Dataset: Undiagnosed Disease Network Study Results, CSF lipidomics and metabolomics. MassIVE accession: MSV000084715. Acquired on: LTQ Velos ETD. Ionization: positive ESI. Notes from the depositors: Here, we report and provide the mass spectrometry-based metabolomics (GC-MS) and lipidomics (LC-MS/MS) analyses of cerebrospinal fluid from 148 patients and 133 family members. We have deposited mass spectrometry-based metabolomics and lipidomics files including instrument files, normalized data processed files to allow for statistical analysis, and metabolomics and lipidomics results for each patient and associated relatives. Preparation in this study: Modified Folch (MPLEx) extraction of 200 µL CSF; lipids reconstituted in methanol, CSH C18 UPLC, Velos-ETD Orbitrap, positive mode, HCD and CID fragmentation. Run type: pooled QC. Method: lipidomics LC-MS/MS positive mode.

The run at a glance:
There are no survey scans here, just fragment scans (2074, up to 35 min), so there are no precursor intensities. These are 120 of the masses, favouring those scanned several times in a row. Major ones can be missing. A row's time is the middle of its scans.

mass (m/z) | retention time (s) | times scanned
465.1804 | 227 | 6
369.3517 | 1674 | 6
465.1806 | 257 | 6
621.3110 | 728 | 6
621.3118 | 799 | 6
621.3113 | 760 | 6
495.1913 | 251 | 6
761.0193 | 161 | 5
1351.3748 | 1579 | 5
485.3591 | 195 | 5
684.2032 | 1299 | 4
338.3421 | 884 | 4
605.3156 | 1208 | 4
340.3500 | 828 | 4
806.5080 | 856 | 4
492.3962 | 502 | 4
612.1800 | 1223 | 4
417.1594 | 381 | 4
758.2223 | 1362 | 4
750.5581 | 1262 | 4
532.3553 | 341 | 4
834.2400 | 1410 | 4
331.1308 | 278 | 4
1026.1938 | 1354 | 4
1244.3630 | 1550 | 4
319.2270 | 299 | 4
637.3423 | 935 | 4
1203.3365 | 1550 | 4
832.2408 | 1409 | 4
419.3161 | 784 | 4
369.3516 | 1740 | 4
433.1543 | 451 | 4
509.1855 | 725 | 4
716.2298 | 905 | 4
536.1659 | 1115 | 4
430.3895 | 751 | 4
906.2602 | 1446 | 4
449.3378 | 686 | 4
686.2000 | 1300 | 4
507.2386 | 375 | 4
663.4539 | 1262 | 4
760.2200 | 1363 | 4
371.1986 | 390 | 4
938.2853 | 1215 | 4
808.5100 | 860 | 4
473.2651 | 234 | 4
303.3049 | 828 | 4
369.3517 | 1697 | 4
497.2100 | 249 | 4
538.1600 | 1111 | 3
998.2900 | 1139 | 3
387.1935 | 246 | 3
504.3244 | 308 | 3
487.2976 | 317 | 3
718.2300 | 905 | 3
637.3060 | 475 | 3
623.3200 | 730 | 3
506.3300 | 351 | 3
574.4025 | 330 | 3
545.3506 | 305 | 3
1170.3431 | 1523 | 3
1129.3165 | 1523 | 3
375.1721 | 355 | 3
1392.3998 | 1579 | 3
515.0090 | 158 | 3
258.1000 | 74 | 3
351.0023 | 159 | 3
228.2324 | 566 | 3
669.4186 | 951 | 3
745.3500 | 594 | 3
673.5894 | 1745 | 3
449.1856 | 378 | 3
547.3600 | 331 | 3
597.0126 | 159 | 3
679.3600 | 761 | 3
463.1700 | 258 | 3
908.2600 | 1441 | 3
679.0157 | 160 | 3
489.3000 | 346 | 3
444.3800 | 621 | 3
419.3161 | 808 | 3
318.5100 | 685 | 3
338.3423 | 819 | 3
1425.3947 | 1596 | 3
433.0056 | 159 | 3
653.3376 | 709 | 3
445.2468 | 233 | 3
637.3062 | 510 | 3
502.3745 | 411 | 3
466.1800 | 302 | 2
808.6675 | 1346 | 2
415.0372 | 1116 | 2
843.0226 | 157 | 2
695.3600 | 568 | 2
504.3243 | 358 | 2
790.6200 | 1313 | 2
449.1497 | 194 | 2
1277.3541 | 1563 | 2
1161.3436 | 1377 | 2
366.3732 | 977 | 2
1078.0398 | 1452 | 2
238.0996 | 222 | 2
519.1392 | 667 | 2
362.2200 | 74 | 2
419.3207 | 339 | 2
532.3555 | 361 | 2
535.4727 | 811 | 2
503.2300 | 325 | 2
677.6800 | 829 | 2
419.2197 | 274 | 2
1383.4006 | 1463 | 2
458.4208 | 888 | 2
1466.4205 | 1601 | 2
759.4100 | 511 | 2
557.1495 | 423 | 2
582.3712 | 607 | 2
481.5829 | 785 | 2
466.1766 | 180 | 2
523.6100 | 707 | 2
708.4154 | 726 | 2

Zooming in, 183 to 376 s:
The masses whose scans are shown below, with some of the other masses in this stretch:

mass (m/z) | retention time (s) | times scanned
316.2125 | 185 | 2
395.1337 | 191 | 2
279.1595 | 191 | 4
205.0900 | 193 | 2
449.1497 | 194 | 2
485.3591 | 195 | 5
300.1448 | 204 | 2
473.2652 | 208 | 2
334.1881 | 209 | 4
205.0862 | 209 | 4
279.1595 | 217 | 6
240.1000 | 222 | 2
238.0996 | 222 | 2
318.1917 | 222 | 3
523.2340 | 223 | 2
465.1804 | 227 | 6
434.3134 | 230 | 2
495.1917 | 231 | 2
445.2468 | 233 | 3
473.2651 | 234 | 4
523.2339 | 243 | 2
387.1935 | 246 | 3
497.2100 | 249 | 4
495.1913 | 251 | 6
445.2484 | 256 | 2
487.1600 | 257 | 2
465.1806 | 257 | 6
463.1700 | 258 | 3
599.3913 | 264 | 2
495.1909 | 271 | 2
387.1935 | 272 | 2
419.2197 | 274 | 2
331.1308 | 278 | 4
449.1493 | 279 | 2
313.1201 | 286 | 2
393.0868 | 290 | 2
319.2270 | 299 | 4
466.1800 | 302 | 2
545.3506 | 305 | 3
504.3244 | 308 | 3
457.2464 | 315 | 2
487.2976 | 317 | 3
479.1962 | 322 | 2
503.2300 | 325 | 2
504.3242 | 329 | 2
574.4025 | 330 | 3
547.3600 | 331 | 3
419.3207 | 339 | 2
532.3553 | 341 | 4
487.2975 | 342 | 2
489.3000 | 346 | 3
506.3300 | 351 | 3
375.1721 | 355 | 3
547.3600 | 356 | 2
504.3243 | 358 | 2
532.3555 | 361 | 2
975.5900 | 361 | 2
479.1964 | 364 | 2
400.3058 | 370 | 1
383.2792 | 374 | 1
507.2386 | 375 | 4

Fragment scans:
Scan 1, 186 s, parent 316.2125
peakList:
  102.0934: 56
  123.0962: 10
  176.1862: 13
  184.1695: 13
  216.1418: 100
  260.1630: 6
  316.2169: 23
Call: The ion is C16H30NO5+. A better scan would help confirm this. Some main peaks are unassigned, so the spectrum may be mixed.

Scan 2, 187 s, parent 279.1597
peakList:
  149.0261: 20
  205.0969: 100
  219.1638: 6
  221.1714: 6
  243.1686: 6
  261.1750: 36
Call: The ion is C16H23O4+. A better scan would help confirm this. Some main peaks are unassigned, so the spectrum may be mixed.

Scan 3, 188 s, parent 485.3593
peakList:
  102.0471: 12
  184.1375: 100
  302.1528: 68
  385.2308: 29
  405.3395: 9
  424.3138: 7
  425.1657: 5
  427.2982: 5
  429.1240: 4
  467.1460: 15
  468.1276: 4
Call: The ion is C26H49N2O6+. A better scan would help confirm this. Some main peaks are unassigned, so the spectrum may be mixed.

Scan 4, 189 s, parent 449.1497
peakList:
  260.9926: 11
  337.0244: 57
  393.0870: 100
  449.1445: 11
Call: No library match. Tentative formulas, best first: C20H25N4O6S+ 0.15. Losses from the precursor: C4H8 to 393.0870.

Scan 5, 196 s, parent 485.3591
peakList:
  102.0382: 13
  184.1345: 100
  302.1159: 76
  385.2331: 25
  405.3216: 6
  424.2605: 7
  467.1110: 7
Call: Ion C26H49N2O6+, likely [M+H]+ of C26H48N2O6; structure open. A better scan would help confirm this.
Ranked candidates for C26H48N2O6 [M+H]+:
- CC1(C)CC(OC(=O)CCC(=O)OC2CC(C)(C)N(CCO)C(C)(C)C2)CC(C)(C)N1CCO, p=0.44
- CCON1C(C)(C)CC(OC(=O)CCC(=O)OC2CC(C)(C)N(OCC)C(C)(C)C2)CC1(C)C, p=0.05
- not listed, p=0.51
Annotated peaks:
- 405.3216: C22H45O6+
- 385.2331: C19H33N2O6+
- 184.1345: C10H18NO2+

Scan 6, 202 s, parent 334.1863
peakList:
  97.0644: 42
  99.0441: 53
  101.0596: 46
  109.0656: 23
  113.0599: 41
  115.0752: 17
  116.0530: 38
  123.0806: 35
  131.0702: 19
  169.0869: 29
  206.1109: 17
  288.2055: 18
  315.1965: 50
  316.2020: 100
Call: Ion C15H28NO7+, likely [M+NH4]+ of C15H24O7; structure open. A better scan would help confirm this.
Annotated peaks:
- 169.0869: C9H13O3+
- 131.0702: C6H11O3+
- 123.0806: C8H11O+
- 115.0752: C6H11O2+
- 113.0599: C6H9O2+
- 109.0656: C7H9O+
- 101.0596: C5H9O2+
- 99.0441: C5H7O2+
- 97.0644: C6H9O+

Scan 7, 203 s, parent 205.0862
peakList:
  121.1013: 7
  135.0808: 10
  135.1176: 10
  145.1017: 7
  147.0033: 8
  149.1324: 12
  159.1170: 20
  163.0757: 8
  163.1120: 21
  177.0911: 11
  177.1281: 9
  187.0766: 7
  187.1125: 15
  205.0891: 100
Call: Ion formula probably C12H13O3+. A better scan would help confirm this.

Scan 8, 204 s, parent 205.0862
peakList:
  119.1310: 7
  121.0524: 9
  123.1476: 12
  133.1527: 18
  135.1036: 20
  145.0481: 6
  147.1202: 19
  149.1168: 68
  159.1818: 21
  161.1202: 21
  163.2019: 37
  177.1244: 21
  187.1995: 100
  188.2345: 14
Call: Ion formula probably C12H13O3+. A better scan would help confirm this. Some main peaks are unassigned, so the spectrum may be mixed.

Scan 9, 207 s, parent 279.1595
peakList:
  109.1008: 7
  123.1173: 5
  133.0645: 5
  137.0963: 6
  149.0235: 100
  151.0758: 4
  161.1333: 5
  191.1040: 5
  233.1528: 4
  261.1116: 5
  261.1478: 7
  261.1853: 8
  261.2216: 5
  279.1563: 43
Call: Ion C16H23O4+, likely [M+H]+ of C16H22O4; structure open.
Ranked candidates for C16H22O4 [M+H]+:
- Dibutyl phthalate, CCCCOC(=O)c1ccccc1C(=O)OCCCC, p=0.17
- Diisobutyl phthalate, CC(C)COC(=O)c1ccccc1C(=O)OCC(C)C, p=0.05
- bis(prop-1-ynyl) decanedioate, CC#COC(=O)CCCCCCCCC(=O)OC#CC, p=0.04
- not listed, p=0.74
Annotated peaks:
- 279.1563: precursor
- 161.1333: C12H17+
- 151.0758: C9H11O2+
- 149.0235: C8H5O3+
- 137.0963: C9H13O+
- 133.0645: C9H9O+
- 123.1173: C9H15+
- 109.1008: C8H13+

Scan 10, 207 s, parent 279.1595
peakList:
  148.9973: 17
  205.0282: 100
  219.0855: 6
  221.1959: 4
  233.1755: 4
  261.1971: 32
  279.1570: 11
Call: The ion is C16H23O4+. A better scan would help confirm this. Some main peaks are unassigned, so the spectrum may be mixed.

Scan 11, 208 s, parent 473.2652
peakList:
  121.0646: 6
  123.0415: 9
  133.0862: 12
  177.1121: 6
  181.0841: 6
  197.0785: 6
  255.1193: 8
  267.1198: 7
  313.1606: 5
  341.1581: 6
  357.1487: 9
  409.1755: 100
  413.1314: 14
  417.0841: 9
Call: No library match. Formula: undetermined. By mass alone: 133.0862 C6H13O3+, 121.0646 C8H9O+.

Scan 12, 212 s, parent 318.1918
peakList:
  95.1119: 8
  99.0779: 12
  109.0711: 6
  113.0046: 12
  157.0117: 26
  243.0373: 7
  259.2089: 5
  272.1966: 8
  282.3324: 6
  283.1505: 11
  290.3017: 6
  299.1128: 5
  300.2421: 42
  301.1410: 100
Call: Ion formula probably C15H28NO6+. A better scan would help confirm this. Some main peaks are unassigned, so the spectrum may be mixed.

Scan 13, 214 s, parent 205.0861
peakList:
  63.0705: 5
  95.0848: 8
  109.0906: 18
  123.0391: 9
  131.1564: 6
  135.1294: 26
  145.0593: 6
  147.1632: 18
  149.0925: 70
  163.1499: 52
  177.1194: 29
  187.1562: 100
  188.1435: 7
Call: Ion formula probably C12H13O3+. A better scan would help confirm this. Some main peaks are unassigned, so the spectrum may be mixed.

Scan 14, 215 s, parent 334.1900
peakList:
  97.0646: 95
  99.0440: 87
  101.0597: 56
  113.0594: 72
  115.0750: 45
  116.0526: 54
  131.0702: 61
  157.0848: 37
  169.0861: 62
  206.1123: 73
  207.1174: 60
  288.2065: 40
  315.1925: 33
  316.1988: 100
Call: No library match. Formula: undetermined. By mass alone: 131.0702 C6H11O3+, 101.0597 C5H9O2+, 99.0440 C5H7O2+, 97.0646 C6H9O+.

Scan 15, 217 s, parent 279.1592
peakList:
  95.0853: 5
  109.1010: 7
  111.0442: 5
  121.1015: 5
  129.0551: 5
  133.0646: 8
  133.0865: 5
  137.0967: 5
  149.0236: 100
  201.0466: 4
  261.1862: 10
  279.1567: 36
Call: Ion C16H23O4+, likely [M+H]+ of C16H22O4; structure open. Class: Benzene and substituted derivatives.
Ranked candidates for C16H22O4 [M+H]+:
- Dibutyl phthalate, CCCCOC(=O)c1ccccc1C(=O)OCCCC, p=0.27
- Diisobutyl phthalate, CC(C)COC(=O)c1ccccc1C(=O)OCC(C)C, p=0.10
- MEHP, CCCCC(CC)COC(=O)c1ccccc1C(=O)O, p=0.04
- Octyl hydrogen phthalate, CCCCCCCCOC(=O)c1ccccc1C(=O)O, p=0.03
- di-sec-butyl phthalate, CCC(C)OC(=O)c1ccccc1C(=O)OC(C)CC, p=0.03
- not listed, p=0.53
Annotated peaks:
- 279.1567: precursor
- 149.0236: C8H5O3+
- 137.0967: C9H13O+
- 133.0646: C9H9O+
- 129.0551: C6H9O3+
- 121.1015: C9H13+
- 111.0442: C6H7O2+
- 109.1010: C8H13+
- 95.0853: C7H11+

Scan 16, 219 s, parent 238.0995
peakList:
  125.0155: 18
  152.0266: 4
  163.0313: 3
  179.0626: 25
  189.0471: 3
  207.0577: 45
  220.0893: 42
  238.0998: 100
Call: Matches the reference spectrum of Ketamine. Formula C13H16ClNO, ion [M+H]+, structure CNC1(c2ccccc2Cl)CCCCC1=O. (Benzenoids / Benzene and substituted derivatives).
Annotated peaks:
- 238.0998: precursor
- 220.0893: C13H15ClN+
- 207.0577: C12H12ClO+
- 189.0471: C12H10Cl+
- 179.0626: C11H12Cl+
- 163.0313: C10H8Cl+
- 152.0266: C8H7ClN+
- 125.0155: C7H6Cl+ chlorobenzyl

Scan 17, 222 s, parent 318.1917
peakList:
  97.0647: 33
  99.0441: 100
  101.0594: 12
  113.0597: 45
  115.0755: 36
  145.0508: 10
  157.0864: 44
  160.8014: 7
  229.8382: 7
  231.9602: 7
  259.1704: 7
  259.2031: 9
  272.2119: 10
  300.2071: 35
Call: Ion C15H28NO6+, likely [M+NH4]+ of C15H24O6; structure open.
Annotated peaks:
- 157.0864: C8H13O3+
- 115.0755: C6H11O2+
- 113.0597: C6H9O2+
- 101.0594: C5H9O2+
- 99.0441: C5H7O2+
- 97.0647: C6H9O+

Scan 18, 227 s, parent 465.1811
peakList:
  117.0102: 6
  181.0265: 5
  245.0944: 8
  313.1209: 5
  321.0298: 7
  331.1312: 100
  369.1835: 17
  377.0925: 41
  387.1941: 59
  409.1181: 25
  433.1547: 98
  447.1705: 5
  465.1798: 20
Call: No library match. Tentative formulas, best first: C20H35O8P2+ 0.49. Losses from the precursor: CH4O to 433.1547, C4H8 to 409.1181.

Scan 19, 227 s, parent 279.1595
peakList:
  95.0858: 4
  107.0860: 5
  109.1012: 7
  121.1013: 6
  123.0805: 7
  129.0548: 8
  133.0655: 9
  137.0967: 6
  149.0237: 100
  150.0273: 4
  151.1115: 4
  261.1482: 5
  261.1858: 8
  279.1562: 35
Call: Ion C16H23O4+, likely [M+H]+ of C16H22O4; structure open.
Ranked candidates for C16H22O4 [M+H]+:
- Dibutyl phthalate, CCCCOC(=O)c1ccccc1C(=O)OCCCC, p=0.17
- Diisobutyl phthalate, CC(C)COC(=O)c1ccccc1C(=O)OCC(C)C, p=0.06
- Octyl hydrogen phthalate, CCCCCCCCOC(=O)c1ccccc1C(=O)O, p=0.05
- not listed, p=0.72
Annotated peaks:
- 261.1482: C16H21O3+
- 151.1115: C10H15O+
- 149.0237: C8H5O3+
- 137.0967: C9H13O+
- 133.0655: C9H9O+
- 129.0548: C6H9O3+
- 123.0805: C8H11O+
- 121.1013: C9H13+
- 109.1012: C8H13+
- 107.0860: C8H11+
- 95.0858: C7H11+

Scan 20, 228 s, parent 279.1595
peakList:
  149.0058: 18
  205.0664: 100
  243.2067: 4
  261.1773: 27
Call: The ion is C16H23O4+. A better scan would help confirm this. Some main peaks are unassigned, so the spectrum may be mixed.

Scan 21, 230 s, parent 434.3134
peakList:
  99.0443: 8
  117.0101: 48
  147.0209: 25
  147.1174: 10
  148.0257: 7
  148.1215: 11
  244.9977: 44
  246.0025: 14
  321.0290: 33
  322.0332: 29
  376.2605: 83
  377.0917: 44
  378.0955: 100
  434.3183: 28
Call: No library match. Formula: undetermined. By mass alone: 147.1174 C11H15+, 99.0443 C5H7O2+.

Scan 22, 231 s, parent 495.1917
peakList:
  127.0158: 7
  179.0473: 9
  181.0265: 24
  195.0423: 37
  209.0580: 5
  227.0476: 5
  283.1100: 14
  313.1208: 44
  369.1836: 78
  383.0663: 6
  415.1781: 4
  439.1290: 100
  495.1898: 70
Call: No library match. Tentative formulas, best first: C21H37O9P2+ 0.67. If right, neutral C21H36O9P2, [M+H]+. Under C21H37O9P2+: fragment formulas: 439.1290 C17H29O9P2+, 383.0663 C13H21O9P2+, 369.1836 C19H30O5P+, 313.1208 C15H22O5P+, 283.1100 C14H20O4P+, 227.0476 C10H12O4P+, 209.0580 C7H14O5P+, 195.0423 C6H12O5P+, 181.0265 C5H10O5P+, 179.0473 C6H12O4P+, 127.0158 C2H8O4P+. Losses from the precursor: C4H8 to 439.1290.

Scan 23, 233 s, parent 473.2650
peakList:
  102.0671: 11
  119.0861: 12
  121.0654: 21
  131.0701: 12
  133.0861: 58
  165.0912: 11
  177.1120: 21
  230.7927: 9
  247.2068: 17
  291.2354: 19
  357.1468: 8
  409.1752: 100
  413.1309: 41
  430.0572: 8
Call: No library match. Formula: undetermined. By mass alone: 133.0861 C6H13O3+, 131.0701 C6H11O3+, 121.0654 C8H9O+, 119.0861 C9H11+. Possible markers: 133.0861 (polyethylene glycol unit).

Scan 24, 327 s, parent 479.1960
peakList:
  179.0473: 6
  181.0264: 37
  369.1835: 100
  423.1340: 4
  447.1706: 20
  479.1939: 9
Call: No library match. Tentative formulas, best first: C21H37O8P2+ 0.25. Losses from the precursor: CH4O to 447.1706.

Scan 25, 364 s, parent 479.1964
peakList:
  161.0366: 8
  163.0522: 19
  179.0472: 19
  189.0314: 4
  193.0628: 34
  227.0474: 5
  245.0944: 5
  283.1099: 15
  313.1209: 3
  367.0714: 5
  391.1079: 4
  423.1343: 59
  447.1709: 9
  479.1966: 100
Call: Ion formula probably C21H37O8P2+.
Annotated peaks:
- 479.1966: precursor
- 447.1709: C20H33O7P2+
- 423.1343: C17H29O8P2+
- 391.1079: C16H25O7P2+
- 367.0714: C13H21O8P2+
- 313.1209: C15H22O5P+
- 283.1099: C14H20O4P+
- 245.0944: C11H18O4P+
- 227.0474: C10H12O4P+
- 193.0628: C7H14O4P+
- 189.0314: C7H10O4P+
- 179.0472: C6H12O4P+
- 163.0522: C6H12O3P+
- 161.0366: C6H10O3P+

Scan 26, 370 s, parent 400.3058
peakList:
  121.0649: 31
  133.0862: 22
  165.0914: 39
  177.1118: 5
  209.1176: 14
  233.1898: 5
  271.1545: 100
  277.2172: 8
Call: The ion is C22H42NO5+.
Annotated peaks:
- 271.1545: C14H23O5+
- 209.1176: C12H17O3+
- 165.0914: C10H13O2+
- 121.0649: C8H9O+

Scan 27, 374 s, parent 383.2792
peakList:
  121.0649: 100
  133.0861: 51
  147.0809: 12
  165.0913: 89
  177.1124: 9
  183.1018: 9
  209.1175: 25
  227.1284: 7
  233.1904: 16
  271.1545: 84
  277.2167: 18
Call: The ion is C22H39O5+. Class: Benzene and substituted derivatives.
Annotated peaks:
- 277.2167: C18H29O2+
- 271.1545: C14H23O5+
- 233.1904: C16H25O+
- 227.1284: C12H19O4+
- 209.1175: C12H17O3+
- 183.1018: C10H15O3+
- 165.0913: C10H13O2+
- 147.0809: C10H11O+
- 121.0649: C8H9O+

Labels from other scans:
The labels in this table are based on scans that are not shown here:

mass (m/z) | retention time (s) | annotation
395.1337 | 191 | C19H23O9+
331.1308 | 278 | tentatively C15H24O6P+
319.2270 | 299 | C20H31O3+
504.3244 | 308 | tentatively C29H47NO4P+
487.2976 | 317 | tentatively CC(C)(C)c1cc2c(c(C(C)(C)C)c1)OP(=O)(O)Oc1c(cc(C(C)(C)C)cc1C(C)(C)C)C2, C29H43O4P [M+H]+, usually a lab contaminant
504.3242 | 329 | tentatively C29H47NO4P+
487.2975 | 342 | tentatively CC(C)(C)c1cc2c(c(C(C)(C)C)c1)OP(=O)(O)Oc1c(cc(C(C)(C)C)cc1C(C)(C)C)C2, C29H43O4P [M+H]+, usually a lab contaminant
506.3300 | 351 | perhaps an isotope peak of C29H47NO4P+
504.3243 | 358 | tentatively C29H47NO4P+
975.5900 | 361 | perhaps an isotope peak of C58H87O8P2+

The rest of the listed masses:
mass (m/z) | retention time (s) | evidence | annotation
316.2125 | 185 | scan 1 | probably C16H30NO5+ (the spectrum may be mixed)
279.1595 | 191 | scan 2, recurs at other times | probably C16H23O4+ (the spectrum may be mixed) (perhaps background, or a peak's tail)
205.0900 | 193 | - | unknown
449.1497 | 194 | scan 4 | unknown
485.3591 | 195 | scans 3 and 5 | probably C26H48N2O6 [M+H]+
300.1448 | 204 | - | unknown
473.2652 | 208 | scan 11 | unknown
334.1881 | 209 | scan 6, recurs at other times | probably C15H24O7 [M+NH4]+ (perhaps background, or a peak's tail)
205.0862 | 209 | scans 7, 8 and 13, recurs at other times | tentatively C12H13O3+ (perhaps background, or a peak's tail)
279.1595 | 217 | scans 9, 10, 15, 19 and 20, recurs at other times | probably C16H22O4 [M+H]+ (perhaps background, or a peak's tail)
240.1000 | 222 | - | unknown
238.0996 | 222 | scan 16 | putatively Ketamine, C13H16ClNO [M+H]+
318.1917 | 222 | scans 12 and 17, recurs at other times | probably C15H24O6 [M+NH4]+ (perhaps background, or a peak's tail)
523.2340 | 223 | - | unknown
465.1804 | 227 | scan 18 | unknown
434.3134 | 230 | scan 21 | unknown
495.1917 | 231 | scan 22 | unknown
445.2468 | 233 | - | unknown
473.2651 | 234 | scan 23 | unknown
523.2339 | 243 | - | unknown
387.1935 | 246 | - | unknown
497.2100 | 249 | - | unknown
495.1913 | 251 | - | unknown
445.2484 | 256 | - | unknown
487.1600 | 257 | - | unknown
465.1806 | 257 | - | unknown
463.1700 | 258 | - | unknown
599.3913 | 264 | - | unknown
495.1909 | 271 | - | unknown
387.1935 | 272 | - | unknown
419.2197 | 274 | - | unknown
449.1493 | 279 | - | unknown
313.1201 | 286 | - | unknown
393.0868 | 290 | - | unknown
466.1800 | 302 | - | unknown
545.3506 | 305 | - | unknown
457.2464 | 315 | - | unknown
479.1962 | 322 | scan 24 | unknown
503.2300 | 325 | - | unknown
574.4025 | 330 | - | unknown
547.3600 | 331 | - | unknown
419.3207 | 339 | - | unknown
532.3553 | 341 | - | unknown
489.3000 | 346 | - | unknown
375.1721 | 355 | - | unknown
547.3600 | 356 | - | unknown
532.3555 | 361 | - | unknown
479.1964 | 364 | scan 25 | tentatively C21H37O8P2+
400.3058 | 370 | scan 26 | C22H42NO5+
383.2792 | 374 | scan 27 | C22H39O5+
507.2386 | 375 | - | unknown